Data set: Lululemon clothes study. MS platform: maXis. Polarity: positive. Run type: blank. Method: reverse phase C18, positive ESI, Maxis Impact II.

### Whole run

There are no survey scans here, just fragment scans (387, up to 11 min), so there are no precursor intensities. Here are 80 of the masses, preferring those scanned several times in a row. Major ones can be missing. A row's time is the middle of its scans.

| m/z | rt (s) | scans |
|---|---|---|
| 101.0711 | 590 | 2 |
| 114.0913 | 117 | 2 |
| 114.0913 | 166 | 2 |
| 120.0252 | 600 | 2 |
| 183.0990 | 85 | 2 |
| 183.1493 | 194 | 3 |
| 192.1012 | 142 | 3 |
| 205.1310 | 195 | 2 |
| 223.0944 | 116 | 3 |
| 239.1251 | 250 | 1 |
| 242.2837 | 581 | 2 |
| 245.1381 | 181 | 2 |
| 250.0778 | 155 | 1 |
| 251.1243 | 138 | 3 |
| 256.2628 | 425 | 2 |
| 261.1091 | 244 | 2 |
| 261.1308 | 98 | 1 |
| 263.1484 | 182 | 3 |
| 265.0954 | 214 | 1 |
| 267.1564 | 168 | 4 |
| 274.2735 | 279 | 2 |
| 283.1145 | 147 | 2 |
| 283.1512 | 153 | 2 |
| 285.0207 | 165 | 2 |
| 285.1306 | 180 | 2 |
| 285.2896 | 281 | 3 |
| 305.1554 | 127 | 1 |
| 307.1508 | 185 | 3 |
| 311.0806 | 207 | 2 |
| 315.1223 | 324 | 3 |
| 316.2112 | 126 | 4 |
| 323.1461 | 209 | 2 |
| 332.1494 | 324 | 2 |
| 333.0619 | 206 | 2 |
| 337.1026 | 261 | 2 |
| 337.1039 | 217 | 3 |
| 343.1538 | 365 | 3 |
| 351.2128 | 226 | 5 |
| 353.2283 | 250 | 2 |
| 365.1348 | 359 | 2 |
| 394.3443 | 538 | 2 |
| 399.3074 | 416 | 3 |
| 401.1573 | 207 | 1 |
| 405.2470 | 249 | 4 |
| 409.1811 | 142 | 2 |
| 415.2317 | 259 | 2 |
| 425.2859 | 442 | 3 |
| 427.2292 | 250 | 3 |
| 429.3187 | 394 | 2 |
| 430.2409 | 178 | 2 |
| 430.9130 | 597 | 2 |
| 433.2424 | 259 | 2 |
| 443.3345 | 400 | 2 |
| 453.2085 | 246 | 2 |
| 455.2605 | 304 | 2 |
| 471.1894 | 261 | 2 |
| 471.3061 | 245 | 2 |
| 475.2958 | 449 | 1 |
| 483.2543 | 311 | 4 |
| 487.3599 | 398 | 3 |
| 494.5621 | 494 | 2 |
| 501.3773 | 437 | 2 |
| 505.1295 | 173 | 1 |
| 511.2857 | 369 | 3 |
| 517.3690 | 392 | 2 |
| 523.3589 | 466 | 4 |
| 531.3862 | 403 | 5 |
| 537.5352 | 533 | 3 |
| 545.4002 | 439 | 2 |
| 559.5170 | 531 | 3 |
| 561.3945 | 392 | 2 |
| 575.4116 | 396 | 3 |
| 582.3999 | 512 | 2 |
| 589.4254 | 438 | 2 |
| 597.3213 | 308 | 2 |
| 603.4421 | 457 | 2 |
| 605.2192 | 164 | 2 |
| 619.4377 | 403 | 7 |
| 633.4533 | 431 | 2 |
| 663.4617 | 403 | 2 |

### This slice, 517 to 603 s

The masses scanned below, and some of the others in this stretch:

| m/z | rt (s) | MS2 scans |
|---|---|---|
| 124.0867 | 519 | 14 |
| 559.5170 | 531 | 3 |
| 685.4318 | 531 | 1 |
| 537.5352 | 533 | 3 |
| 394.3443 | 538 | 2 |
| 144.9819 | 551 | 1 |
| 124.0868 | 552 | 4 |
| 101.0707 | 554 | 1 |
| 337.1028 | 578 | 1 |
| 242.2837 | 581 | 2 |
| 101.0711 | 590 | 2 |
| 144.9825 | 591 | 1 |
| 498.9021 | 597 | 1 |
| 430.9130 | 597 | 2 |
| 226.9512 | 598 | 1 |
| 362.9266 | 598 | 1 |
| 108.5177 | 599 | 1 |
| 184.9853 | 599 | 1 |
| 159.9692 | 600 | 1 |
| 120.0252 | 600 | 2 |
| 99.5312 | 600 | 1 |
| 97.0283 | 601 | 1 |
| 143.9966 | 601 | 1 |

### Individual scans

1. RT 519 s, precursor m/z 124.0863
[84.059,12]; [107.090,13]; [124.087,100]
The ion is C6H10N3+. A better scan would help confirm this.

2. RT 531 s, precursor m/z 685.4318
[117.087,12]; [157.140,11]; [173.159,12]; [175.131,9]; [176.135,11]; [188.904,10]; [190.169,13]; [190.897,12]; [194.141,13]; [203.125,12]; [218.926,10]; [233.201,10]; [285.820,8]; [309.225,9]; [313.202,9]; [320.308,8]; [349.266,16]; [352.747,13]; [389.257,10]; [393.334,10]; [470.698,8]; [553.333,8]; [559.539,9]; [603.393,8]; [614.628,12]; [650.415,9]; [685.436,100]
The ion is C42H63NaO4P+. Another ion of the same compound would help confirm this.

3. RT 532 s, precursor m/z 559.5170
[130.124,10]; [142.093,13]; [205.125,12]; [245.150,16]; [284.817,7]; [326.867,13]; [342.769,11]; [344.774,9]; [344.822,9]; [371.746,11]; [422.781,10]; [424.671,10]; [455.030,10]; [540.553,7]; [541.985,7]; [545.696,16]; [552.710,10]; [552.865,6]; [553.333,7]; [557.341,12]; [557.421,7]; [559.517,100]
The ion is C34H68N2NaO2+. Another ion of the same compound would help confirm this.

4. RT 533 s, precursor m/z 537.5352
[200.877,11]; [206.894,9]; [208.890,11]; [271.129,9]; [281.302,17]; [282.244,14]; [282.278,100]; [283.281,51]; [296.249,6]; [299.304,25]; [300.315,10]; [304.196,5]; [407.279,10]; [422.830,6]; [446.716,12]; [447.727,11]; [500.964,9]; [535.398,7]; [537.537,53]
Assigned product ions: 299.304 C18H39N2O+, 282.278 C18H36NO+, 282.244 C17H32NO2+. [M+H]+ of C34H68N2O2; a weak lead is N-[2-(hexadecanoylamino)ethyl]hexadecanamide, CCCCCCCCCCCCCCCC(=O)NCCNC(=O)CCCCCCCCCCCCCCC or something close to it. Confidence 0.68. Likely class: Fatty Acyls.

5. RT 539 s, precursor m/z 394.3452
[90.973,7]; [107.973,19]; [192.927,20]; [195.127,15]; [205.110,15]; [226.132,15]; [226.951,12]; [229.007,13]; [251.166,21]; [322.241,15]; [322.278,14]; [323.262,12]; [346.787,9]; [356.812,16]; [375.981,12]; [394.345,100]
Ion formula probably C28H44N+. A better scan would help confirm this.

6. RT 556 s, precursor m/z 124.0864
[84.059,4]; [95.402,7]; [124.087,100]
The ion is C6H10N3+. A better scan would help confirm this.

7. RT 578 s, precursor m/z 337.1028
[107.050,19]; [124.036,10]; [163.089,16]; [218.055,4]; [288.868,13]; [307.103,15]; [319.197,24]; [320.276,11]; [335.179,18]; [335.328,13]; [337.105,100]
Ion formula probably C18H18NaO5+. Another ion of the same compound would help confirm this.

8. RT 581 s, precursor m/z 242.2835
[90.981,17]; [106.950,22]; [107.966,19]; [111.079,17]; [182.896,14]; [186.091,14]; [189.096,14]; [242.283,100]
Ion formula probably C16H36N+.

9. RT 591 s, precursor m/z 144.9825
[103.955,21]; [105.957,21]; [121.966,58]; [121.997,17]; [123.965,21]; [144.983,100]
Ion formula probably C5H2N2NaS+. A better scan would help confirm this.

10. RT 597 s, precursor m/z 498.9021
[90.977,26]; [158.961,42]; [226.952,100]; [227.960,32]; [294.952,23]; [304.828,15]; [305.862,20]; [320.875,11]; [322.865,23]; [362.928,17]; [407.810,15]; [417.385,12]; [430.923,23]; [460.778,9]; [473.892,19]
Likely salt cluster ion. A better scan would help confirm this. Confidence 0.54.

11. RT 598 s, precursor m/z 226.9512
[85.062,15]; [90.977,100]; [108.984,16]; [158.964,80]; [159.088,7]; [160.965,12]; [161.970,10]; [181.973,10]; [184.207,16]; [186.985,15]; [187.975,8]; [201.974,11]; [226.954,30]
Likely salt cluster ion. A better scan would help confirm this. Confidence 0.95.

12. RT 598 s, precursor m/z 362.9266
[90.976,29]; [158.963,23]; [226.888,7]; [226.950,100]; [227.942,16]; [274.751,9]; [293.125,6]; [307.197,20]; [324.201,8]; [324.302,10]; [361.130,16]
Likely salt cluster ion. Confidence 0.80.

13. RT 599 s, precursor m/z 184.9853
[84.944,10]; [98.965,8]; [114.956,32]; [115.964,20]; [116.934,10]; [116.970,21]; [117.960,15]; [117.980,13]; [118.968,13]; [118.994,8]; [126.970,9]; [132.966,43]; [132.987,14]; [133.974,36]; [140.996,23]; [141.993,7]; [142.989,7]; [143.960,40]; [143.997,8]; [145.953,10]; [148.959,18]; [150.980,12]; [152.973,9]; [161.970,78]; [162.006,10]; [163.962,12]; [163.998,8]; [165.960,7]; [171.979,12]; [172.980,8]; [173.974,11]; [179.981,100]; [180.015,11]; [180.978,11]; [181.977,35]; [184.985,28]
Likely inorganic or metal-containing ion. A better scan would help confirm this. Confidence 0.78.

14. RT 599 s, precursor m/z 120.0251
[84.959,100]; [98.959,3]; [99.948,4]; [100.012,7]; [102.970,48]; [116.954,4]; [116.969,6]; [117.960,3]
Likely inorganic or metal-containing ion. Confidence 0.80.

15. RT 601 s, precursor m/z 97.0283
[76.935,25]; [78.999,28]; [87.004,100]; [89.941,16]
C5H5O2+; most likely C5H4O2 as [M+H]+. No structure assigned. Much of the strong signal is not assigned to this ion.

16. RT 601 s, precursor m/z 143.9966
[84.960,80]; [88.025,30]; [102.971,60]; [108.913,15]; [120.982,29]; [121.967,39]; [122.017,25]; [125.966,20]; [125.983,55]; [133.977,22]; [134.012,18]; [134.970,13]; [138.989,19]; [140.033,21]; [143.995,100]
Likely inorganic or metal-containing ion. Confidence 0.80.

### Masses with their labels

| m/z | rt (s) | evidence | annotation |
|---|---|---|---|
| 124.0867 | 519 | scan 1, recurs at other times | probably C6H10N3+ (perhaps background, or a peak's tail) |
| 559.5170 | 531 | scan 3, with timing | probably [M+Na]+ of the molecule that gives 537.5352 (tentatively N-[2-(hexadecanoylamino)ethyl]hexadecanamide or an isomer), usually a lab contaminant |
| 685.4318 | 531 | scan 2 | probably C42H63NaO4P+ |
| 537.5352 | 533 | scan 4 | tentatively N-[2-(hexadecanoylamino)ethyl]hexadecanamide or an isomer, C34H68N2O2 [M+H]+, usually a lab contaminant |
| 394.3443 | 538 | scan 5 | tentatively C28H44N+ |
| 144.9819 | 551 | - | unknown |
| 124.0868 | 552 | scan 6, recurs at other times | probably C6H10N3+ (perhaps background, or a peak's tail) |
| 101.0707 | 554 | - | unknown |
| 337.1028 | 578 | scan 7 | tentatively C18H18NaO5+ |
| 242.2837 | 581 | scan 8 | tentatively C16H36N+ |
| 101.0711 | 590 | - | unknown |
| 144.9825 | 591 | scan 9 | tentatively C5H2N2NaS+ |
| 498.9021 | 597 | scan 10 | probably a salt cluster ion |
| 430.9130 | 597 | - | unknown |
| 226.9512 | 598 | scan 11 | probably a salt cluster ion |
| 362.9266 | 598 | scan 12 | probably a salt cluster ion |
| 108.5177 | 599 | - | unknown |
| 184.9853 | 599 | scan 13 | probably an inorganic or metal-containing ion |
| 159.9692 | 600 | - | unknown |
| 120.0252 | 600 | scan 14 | probably an inorganic or metal-containing ion |
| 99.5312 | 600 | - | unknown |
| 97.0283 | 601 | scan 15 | probably C5H4O2 [M+H]+ (the spectrum may be mixed) |
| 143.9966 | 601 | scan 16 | probably an inorganic or metal-containing ion |

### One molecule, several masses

- At 533 s, 2 masses probably come from one molecule, tentatively N-[2-(hexadecanoylamino)ethyl]hexadecanamide or an isomer (C34H68N2O2), usually a lab contaminant: 537.5352 [M+H]+ and 559.5170 [M+Na]+.